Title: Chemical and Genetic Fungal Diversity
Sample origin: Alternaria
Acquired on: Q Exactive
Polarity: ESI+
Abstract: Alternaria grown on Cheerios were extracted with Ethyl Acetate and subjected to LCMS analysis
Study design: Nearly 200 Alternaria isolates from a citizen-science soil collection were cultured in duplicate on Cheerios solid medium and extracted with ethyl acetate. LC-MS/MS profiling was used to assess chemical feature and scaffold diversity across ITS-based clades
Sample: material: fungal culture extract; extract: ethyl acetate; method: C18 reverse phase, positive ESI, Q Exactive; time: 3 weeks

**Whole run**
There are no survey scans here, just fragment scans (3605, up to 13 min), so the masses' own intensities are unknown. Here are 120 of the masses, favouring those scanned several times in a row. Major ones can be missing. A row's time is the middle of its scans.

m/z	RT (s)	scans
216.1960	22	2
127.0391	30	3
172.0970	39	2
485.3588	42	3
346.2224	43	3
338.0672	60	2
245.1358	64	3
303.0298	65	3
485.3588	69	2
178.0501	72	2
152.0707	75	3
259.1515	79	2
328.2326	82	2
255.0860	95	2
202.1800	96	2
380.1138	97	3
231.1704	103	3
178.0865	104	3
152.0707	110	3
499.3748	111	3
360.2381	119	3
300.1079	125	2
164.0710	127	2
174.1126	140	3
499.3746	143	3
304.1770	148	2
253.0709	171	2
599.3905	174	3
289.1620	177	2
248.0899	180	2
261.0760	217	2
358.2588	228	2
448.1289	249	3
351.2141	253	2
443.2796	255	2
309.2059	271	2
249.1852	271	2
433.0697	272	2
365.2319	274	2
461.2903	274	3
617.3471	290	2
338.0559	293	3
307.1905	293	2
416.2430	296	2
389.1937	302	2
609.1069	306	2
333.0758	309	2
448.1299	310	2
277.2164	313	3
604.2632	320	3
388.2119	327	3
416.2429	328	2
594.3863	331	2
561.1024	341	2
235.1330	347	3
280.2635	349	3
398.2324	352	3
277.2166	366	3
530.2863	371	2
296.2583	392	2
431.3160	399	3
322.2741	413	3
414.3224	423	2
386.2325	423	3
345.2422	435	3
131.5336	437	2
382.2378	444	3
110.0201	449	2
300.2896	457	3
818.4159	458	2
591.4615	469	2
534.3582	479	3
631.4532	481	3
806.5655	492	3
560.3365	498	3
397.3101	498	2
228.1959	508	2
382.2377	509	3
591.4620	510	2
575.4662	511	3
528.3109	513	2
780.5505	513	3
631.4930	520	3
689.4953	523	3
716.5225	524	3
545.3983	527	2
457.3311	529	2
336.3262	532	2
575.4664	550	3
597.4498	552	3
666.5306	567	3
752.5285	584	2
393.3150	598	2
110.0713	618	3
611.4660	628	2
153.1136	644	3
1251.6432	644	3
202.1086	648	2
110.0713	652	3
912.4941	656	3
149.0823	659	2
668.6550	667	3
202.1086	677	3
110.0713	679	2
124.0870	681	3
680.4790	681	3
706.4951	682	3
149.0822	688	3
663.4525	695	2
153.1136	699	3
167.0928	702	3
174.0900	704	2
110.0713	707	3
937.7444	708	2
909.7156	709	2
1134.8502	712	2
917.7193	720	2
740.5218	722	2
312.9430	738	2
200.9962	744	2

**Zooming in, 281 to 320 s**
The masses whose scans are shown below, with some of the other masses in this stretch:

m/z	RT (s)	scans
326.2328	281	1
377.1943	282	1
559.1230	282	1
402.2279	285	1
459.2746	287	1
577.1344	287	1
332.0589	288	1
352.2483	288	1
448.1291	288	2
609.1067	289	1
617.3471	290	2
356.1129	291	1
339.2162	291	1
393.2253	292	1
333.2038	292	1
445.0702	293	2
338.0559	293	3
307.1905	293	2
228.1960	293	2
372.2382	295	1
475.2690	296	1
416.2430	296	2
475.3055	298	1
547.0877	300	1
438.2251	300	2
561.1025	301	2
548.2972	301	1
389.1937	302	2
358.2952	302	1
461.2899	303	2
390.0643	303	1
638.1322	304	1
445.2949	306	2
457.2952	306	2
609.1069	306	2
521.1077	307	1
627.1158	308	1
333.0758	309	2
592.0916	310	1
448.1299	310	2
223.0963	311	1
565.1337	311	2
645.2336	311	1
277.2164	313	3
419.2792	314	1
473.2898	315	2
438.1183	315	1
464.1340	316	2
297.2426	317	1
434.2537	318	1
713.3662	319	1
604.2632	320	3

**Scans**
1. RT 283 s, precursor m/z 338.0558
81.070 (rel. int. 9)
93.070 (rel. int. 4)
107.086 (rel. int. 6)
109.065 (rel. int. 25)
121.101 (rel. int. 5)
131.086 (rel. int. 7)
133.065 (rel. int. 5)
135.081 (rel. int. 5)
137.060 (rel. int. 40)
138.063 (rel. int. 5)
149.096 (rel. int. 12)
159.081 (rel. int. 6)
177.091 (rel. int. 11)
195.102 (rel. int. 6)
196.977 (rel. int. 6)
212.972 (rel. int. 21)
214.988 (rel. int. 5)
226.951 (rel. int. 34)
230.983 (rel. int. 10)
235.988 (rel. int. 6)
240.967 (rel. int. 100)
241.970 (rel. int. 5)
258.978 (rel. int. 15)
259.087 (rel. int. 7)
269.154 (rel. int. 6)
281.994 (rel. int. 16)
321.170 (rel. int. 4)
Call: Likely inorganic or metal-containing ion.

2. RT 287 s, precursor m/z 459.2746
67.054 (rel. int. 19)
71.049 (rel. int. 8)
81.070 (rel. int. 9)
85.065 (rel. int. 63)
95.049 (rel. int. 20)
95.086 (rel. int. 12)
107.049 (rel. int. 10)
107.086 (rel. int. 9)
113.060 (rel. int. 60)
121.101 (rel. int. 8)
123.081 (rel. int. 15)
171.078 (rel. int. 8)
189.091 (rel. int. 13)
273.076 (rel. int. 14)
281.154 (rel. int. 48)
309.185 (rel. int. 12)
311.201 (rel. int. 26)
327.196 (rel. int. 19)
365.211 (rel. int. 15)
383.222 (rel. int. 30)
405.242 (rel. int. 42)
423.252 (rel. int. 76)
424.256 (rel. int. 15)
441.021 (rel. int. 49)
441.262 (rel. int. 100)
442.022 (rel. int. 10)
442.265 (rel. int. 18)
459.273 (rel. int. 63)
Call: Likely formula C27H38O6 ([M+H]+, ion C27H39O6+).
Peak assignments:
459.273 = C27H39O6+ precursor
423.252 = C27H35O4+
405.242 = C27H33O3+
383.222 = C24H31O4+
365.211 = C24H29O3+
327.196 = C21H27O3+
311.201 = C21H27O2+
309.185 = C21H25O2+
281.154 = C19H21O2+
273.076 = C15H13O5+
189.091 = C12H13O2+
123.081 = C8H11O+
113.060 = C6H9O2+
107.086 = C8H11+
107.049 = C7H7O+
95.086 = C7H11+
95.049 = C6H7O+
85.065 = C5H9O+
81.070 = C6H9+
71.049 = C4H7O+
67.054 = C5H7+

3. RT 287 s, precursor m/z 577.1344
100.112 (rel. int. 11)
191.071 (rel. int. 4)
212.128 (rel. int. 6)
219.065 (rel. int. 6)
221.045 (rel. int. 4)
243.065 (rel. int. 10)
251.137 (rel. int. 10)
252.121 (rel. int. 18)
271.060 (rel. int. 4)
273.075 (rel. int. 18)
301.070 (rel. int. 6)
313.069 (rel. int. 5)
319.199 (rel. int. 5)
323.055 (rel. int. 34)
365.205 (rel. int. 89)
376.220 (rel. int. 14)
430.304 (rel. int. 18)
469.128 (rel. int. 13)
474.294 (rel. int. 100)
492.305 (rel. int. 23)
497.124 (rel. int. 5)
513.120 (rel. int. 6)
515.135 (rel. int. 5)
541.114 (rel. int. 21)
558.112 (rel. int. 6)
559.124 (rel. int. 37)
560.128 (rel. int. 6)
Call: Likely formula C30H24O12 ([M+H]+, ion C30H25O12+). Some main peaks are unassigned, so the spectrum may be mixed.

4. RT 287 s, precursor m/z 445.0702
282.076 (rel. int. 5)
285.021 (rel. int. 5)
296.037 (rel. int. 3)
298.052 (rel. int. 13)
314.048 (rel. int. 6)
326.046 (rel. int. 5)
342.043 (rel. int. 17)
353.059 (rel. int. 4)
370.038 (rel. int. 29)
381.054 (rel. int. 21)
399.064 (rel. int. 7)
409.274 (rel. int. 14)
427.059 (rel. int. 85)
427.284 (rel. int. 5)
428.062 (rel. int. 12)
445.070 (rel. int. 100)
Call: Ion formula probably C20H17N2O8S+.
Peak assignments:
445.070 = C20H17N2O8S+ precursor
427.059 = C20H15N2O7S+
399.064 = C19H15N2O6S+
381.054 = C19H13N2O5S+
370.038 = C18H12NO6S+
353.059 = C18H13N2O4S+
342.043 = C17H12NO5S+
314.048 = C16H12NO4S+
296.037 = C16H10NO3S+
285.021 = C15H9O4S+
282.076 = C16H12NO4+

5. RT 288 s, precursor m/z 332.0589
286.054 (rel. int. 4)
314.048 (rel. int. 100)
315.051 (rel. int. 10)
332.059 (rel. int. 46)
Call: Ion formula probably C16H14NO5S+.
Candidates for C16H13NO5S [M+H]+, with the chance of each:
Altenusinoide B, COc1cc(O)c(C(=O)O)c(-c2cc(O)c3ncsc3c2C)c1 (17%)
Altenusinoide A, COc1cc(O)c(C(=O)O)c(-c2c(C)cc(O)c3ncsc23)c1 (10%)
not listed (73%)
Peak assignments:
332.059 = C16H14NO5S+ precursor
314.048 = C16H12NO4S+
286.054 = C15H12NO3S+

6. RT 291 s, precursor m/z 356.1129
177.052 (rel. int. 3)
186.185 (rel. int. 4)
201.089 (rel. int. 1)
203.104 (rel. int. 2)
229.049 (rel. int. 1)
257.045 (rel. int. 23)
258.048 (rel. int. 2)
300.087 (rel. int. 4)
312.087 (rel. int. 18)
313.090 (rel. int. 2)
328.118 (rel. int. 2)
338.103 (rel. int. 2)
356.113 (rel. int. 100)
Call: Formula only (level 4): C19H17NO6, [M+H]+.
Peak assignments:
356.113 = C19H18NO6+ precursor
338.103 = C19H16NO5+
328.118 = C18H18NO5+
312.087 = C17H14NO5+
300.087 = C16H14NO5+
257.045 = C14H9O5+
229.049 = C13H9O4+

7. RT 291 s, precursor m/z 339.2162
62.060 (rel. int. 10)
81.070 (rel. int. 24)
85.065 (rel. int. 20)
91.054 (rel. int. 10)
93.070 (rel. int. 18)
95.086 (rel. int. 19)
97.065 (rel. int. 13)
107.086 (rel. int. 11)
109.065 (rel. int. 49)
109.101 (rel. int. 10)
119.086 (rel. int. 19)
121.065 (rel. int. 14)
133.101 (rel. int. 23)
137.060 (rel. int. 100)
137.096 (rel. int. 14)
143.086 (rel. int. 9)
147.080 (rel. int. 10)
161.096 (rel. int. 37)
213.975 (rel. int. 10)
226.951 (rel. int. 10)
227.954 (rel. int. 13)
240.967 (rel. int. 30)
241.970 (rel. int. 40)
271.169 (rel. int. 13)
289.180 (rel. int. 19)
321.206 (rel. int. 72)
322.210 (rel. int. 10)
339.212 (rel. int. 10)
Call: Composition C19H31O5+; not identified further.
Peak assignments:
321.206 = C19H29O4+
289.180 = C18H25O3+
271.169 = C18H23O2+
161.096 = C11H13O+
147.080 = C10H11O+
143.086 = C11H11+
137.096 = C9H13O+
137.060 = C8H9O2+
133.101 = C10H13+
121.065 = C8H9O+
119.086 = C9H11+
109.101 = C8H13+
109.065 = C7H9O+
107.086 = C8H11+
97.065 = C6H9O+
95.086 = C7H11+
93.070 = C7H9+
91.054 = C7H7+
85.065 = C5H9O+
81.070 = C6H9+

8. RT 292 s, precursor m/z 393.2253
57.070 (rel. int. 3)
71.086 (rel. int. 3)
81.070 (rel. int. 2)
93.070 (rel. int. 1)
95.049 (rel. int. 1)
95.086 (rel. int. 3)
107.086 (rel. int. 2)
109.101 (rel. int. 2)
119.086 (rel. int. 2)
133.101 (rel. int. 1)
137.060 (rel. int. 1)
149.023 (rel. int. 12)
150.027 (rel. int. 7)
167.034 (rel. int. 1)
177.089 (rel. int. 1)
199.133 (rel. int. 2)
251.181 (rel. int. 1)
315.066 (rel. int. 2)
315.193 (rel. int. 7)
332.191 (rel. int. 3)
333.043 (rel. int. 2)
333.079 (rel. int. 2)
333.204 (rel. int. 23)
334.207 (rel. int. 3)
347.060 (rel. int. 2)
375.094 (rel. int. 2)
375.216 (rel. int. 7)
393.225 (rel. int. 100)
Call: Likely formula C20H34O6 ([M+Na]+, ion C20H34NaO6+).
Peak assignments:
393.225 = C20H34NaO6+ precursor
333.204 = C18H30NaO4+
315.193 = C18H28NaO3+
199.133 = C11H19O3+
177.089 = C9H14NaO2+
167.034 = C8H7O4+
149.023 = C8H5O3+
137.060 = C8H9O2+
133.101 = C10H13+
119.086 = C9H11+
109.101 = C8H13+
107.086 = C8H11+
95.086 = C7H11+
95.049 = C6H7O+
93.070 = C7H9+
81.070 = C6H9+
71.086 = C5H11+
57.070 = C4H9+

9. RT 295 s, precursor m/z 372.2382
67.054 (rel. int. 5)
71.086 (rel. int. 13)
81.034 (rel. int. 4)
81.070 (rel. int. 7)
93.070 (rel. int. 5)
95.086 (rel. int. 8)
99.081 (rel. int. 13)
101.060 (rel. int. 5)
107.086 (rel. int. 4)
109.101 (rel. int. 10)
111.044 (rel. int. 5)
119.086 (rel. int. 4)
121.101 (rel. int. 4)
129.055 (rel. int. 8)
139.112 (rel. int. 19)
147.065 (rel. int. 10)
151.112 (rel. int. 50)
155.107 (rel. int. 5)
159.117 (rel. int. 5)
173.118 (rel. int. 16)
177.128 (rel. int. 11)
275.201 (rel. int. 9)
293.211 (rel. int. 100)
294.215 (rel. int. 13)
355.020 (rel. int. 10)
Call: Composition C19H34NO6+; not identified further. Another ion of the same compound would help confirm this.
Peak assignments:
293.211 = C18H29O3+
275.201 = C18H27O2+
177.128 = C12H17O+
173.118 = C9H17O3+
159.117 = C12H15+
155.107 = C9H15O2+
151.112 = C10H15O+
147.065 = C6H11O4+
139.112 = C9H15O+
129.055 = C6H9O3+
119.086 = C9H11+
111.044 = C6H7O2+
109.101 = C8H13+
107.086 = C8H11+
101.060 = C5H9O2+
99.081 = C6H11O+
95.086 = C7H11+
93.070 = C7H9+
81.070 = C6H9+
81.034 = C5H5O+
71.086 = C5H11+
67.054 = C5H7+

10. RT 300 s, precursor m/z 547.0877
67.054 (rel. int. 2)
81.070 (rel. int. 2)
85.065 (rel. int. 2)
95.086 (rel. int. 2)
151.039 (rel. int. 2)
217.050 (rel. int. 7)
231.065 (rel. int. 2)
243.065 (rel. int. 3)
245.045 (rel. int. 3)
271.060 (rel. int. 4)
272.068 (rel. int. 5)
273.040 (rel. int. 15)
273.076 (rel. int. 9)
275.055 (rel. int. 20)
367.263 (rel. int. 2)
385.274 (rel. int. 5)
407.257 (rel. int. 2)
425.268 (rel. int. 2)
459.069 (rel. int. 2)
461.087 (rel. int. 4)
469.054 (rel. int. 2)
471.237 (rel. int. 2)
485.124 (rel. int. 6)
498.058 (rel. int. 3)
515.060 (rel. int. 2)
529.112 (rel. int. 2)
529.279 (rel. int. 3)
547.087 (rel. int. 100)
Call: Likely formula C28H18O12 ([M+H]+, ion C28H19O12+).
Candidates for C28H18O12 [M+H]+, with the chance of each:
Verrulactone B, COc1cc(O)c2c(=O)oc3c(-c4c(O)c(O)cc5oc(=O)c6c(O)cc(OC)cc6c45)c(O)c(O)cc3c2c1 (14%)
Ustilaginoidin C, O=c1cc(CO)oc2cc3c(-c4c(O)cc(O)c5c(O)c6c(=O)cc(CO)oc6cc45)c(O)cc(O)c3c(O)c12 (5%)
not listed (81%)
Peak assignments:
547.087 = C28H19O12+ precursor
515.060 = C27H15O11+
498.058 = C27H14O10+•
461.087 = C25H17O9+
275.055 = C14H11O6+
273.040 = C14H9O6+
272.068 = C15H12O5+•
271.060 = C15H11O5+
245.045 = C13H9O5+
243.065 = C14H11O4+
231.065 = C13H11O4+
217.050 = C12H9O4+
151.039 = C8H7O3+
67.054 = C5H7+

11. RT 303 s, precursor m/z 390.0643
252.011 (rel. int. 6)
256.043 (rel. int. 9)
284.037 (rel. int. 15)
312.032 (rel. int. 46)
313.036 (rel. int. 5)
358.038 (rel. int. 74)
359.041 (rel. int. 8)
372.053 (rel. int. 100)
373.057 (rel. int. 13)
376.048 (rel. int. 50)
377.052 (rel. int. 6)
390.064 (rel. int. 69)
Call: Likely formula C18H15NO7S ([M+H]+, ion C18H16NO7S+).
Peak assignments:
390.064 = C18H16NO7S+ precursor
376.048 = C17H14NO7S+
372.053 = C18H14NO6S+
358.038 = C17H12NO6S+
312.032 = C16H10NO4S+
284.037 = C15H10NO3S+
256.043 = C14H10NO2S+

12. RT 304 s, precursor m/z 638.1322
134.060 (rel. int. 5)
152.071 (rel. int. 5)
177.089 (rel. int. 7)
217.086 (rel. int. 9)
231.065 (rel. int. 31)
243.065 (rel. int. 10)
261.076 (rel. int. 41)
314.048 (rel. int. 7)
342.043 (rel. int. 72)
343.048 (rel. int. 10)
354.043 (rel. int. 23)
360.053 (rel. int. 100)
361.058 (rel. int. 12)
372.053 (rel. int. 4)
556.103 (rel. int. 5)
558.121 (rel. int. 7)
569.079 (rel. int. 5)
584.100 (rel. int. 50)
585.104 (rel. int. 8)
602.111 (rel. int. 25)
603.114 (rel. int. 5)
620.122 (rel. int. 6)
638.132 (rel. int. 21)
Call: Ion formula probably C31H28NO12S+. Another ion of the same compound would help confirm this.
Peak assignments:
638.132 = C31H28NO12S+ precursor
620.122 = C31H26NO11S+
602.111 = C31H24NO10S+
584.100 = C31H22NO9S+
558.121 = C30H24NO8S+
372.053 = C18H14NO6S+
360.053 = C17H14NO6S+
354.043 = C18H12NO5S+
342.043 = C17H12NO5S+
314.048 = C16H12NO4S+
261.076 = C14H13O5+
243.065 = C14H11O4+
231.065 = C13H11O4+
217.086 = C13H13O3+
152.071 = C8H10NO2+
134.060 = C8H8NO+

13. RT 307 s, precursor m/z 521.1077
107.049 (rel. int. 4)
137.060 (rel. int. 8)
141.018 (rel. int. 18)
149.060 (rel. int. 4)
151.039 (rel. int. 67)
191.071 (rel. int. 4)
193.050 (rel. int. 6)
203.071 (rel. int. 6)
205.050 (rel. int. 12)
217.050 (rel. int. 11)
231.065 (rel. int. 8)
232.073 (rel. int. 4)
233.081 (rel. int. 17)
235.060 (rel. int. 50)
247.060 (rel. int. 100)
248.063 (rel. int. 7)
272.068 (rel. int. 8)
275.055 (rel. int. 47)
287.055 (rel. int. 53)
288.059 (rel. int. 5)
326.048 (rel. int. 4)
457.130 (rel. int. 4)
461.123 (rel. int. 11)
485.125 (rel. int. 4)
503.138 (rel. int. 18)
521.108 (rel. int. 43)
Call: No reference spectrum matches. Candidate ion formulas, none certain: C27H21O11+ 0.83. If C27H21O11+: fragments: 287.055 C15H11O6+, 275.055 C14H11O6+, 247.060 C13H11O5+, 235.060 C12H11O5+, 233.081 C13H13O4+, 231.065 C13H11O4+, 217.050 C12H9O4+, 205.050 C11H9O4+, 203.071 C12H11O3+, 193.050 C10H9O4+, 191.071 C11H11O3+, 151.039 C8H7O3+, 149.060 C9H9O2+, 141.018 C6H5O4+, 137.060 C8H9O2+, 107.049 C7H7O+.

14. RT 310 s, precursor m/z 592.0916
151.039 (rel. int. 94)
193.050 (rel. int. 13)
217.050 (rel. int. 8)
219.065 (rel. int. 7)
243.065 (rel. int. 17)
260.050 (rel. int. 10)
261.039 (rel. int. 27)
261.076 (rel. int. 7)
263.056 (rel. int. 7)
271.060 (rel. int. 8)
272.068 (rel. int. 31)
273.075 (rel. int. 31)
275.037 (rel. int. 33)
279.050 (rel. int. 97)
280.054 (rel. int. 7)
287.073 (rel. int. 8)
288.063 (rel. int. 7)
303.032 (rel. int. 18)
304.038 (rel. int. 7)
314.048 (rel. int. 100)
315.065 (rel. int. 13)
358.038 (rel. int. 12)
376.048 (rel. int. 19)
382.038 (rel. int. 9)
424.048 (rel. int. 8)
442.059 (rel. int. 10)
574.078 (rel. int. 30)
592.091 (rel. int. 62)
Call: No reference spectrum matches. Candidate ion formulas, none certain: C23H23NNaO16+ 0.55; C25H22NO16+ 0.38. Top candidate: [M+Na]+ of C23H23NO16. If C23H23NNaO16+: assigned ions: 442.059 C15H17NNaO13+, 424.048 C15H15NNaO12+, 382.038 C13H13NNaO11+, 376.048 C11H15NNaO12+, 358.038 C11H13NNaO11+, 315.065 C20H11O4+, 314.048 C10H13NNaO9+, 303.032 C9H12NaO10+, 288.063 C16H11NNaO3+, 287.073 C10H16NaO8+, 279.050 C13H11O7+, 275.037 C8H12NaO9+, 273.075 C15H13O5+, 272.068 C16H11NNaO2+, 271.060 C15H11O5+, 263.056 C13H11O6+, 261.076 C14H13O5+, 261.039 C13H9O6+, 243.065 C14H11O4+, 219.065 C12H11O4+, 217.050 C12H9O4+, 193.050 C10H9O4+, 151.039 C8H7O3+.

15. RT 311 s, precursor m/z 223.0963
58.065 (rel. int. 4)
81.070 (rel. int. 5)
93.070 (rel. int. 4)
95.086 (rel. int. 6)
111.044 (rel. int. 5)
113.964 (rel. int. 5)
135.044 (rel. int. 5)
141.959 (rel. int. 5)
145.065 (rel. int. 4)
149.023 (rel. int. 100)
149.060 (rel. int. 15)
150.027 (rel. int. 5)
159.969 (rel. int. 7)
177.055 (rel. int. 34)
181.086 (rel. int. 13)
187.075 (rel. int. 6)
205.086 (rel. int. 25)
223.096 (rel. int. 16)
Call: Composition C12H15O4+; not identified further.
Peak assignments:
223.096 = C12H15O4+ precursor
205.086 = C12H13O3+
187.075 = C12H11O2+
181.086 = C10H13O3+
177.055 = C10H9O3+
149.060 = C9H9O2+
149.023 = C8H5O3+
145.065 = C10H9O+
135.044 = C8H7O2+
111.044 = C6H7O2+
95.086 = C7H11+
93.070 = C7H9+
81.070 = C6H9+

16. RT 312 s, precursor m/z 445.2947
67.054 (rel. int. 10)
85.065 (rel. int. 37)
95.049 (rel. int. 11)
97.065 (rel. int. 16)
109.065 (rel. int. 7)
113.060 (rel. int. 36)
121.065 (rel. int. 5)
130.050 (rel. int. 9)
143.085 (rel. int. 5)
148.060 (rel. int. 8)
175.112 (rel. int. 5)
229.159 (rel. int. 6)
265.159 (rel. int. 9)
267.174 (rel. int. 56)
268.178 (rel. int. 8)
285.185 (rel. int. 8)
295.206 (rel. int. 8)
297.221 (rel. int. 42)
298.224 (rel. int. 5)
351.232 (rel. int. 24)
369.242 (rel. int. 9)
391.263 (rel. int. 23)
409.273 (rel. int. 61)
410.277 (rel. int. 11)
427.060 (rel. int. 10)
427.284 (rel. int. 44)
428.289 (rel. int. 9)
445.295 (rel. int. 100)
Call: Composition C27H41O5+; not identified further.
Peak assignments:
445.295 = C27H41O5+ precursor
427.284 = C27H39O4+
409.273 = C27H37O3+
391.263 = C27H35O2+
369.242 = C24H33O3+
351.232 = C24H31O2+
297.221 = C21H29O+
295.206 = C21H27O+
285.185 = C19H25O2+
267.174 = C19H23O+
229.159 = C16H21O+
175.112 = C12H15O+
143.085 = C11H11+
121.065 = C8H9O+
113.060 = C6H9O2+
109.065 = C7H9O+
97.065 = C6H9O+
95.049 = C6H7O+
85.065 = C5H9O+
67.054 = C5H7+

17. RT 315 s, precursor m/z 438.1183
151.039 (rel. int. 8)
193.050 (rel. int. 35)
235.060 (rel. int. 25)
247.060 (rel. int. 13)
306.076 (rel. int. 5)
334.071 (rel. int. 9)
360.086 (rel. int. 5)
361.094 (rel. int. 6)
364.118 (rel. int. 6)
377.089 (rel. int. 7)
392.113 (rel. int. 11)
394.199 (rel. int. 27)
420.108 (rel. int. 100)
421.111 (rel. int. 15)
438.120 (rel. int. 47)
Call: Composition C23H20NO8+; not identified further.
Peak assignments:
438.120 = C23H20NO8+ precursor
420.108 = C23H18NO7+
392.113 = C22H18NO6+
364.118 = C21H18NO5+
360.086 = C21H14NO5+
334.071 = C19H12NO5+
306.076 = C18H12NO4+
247.060 = C13H11O5+
235.060 = C12H11O5+
193.050 = C10H9O4+
151.039 = C8H7O3+

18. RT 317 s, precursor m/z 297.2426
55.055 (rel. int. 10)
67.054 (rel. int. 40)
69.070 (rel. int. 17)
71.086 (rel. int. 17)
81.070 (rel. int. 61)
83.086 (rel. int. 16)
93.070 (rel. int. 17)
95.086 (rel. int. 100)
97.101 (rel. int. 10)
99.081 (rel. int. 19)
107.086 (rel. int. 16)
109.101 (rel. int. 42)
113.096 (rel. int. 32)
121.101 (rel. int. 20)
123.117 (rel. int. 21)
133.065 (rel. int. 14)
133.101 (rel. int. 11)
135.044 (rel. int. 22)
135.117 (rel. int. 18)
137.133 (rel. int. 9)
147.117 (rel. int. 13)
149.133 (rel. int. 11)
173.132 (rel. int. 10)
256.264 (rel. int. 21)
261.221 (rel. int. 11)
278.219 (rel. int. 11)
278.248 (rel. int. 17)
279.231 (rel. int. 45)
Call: Composition C18H33O3+; not identified further.
Peak assignments:
261.221 = C18H29O+
149.133 = C11H17+
147.117 = C11H15+
137.133 = C10H17+
135.117 = C10H15+
133.101 = C10H13+
133.065 = C9H9O+
123.117 = C9H15+
113.096 = C7H13O+
109.101 = C8H13+
107.086 = C8H11+
99.081 = C6H11O+
97.101 = C7H13+
95.086 = C7H11+
93.070 = C7H9+
83.086 = C6H11+
81.070 = C6H9+
71.086 = C5H11+
69.070 = C5H9+
67.054 = C5H7+
55.055 = C4H7+

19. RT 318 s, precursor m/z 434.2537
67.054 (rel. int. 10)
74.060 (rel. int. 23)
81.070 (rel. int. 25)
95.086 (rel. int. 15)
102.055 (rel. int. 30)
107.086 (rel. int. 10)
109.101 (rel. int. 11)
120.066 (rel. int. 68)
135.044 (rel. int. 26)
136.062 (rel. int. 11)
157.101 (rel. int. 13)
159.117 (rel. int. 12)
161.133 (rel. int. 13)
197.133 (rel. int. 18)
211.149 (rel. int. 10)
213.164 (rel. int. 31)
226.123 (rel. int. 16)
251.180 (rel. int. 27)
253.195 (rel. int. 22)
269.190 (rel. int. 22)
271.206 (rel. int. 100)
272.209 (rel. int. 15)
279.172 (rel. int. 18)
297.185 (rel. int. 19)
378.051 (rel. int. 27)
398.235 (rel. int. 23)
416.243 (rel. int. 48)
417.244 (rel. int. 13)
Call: Likely formula C24H35NO6 ([M+H]+, ion C24H36NO6+).
Peak assignments:
416.243 = C24H34NO5+
297.185 = C20H25O2+
271.206 = C19H27O+
269.190 = C19H25O+
253.195 = C19H25+
251.180 = C19H23+
226.123 = C15H16NO+
213.164 = C16H21+
211.149 = C16H19+
197.133 = C15H17+
161.133 = C12H17+
159.117 = C12H15+
157.101 = C12H13+
135.044 = C8H7O2+
120.066 = C4H10NO3+
109.101 = C8H13+
107.086 = C8H11+
102.055 = C4H8NO2+
95.086 = C7H11+
81.070 = C6H9+
74.060 = C3H8NO+
67.054 = C5H7+

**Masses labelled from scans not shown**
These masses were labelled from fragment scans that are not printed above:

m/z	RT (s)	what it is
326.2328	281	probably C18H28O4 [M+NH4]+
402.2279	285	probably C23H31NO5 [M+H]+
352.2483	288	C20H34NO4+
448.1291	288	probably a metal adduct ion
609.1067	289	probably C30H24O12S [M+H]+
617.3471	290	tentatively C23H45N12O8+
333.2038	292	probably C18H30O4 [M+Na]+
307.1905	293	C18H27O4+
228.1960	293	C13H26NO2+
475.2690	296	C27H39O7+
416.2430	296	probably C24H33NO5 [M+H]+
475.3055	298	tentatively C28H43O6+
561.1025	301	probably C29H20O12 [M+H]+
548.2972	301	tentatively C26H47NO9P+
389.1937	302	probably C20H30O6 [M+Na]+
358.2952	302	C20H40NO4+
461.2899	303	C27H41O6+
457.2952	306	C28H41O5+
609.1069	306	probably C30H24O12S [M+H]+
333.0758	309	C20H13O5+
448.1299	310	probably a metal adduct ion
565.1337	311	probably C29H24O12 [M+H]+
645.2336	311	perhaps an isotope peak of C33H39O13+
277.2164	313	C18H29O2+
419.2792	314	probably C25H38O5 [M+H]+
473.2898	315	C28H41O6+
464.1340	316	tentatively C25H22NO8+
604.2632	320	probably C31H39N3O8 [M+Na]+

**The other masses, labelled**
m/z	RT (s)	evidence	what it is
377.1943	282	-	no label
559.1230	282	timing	probably [M+H-H2O]+ of the molecule that gives 577.1344 (C30H24O12)
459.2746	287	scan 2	probably C27H38O6 [M+H]+
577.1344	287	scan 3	probably C30H24O12 [M+H]+ (the spectrum may be mixed)
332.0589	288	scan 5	tentatively C16H14NO5S+
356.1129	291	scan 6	probably C19H17NO6 [M+H]+
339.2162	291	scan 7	C19H31O5+
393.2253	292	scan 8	probably C20H34O6 [M+Na]+
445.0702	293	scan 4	tentatively C20H17N2O8S+
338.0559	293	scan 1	probably an inorganic or metal-containing ion
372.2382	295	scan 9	probably C19H34NO6+
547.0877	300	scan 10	probably C28H18O12 [M+H]+
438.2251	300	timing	probably [M+Na]+ of the molecule that gives 416.2430 (C24H33NO5)
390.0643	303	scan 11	probably C18H15NO7S [M+H]+
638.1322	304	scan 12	tentatively C31H28NO12S+
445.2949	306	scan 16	C27H41O5+
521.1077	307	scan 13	no label
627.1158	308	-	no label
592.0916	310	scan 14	no label
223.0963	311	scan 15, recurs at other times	C12H15O4+ (perhaps background, or a peak's tail)
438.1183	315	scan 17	C23H20NO8+
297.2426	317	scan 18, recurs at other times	C18H33O3+ (perhaps background, or a peak's tail)
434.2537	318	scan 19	probably C24H35NO6 [M+H]+
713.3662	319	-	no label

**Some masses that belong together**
- At 287 s, 2 masses probably come from one molecule, C30H24O12: 577.1344 [M+H]+ and 559.1230 [M+H-H2O]+.
- At 296 s, 2 masses probably come from one molecule, C24H33NO5: 416.2430 [M+H]+ and 438.2251 [M+Na]+.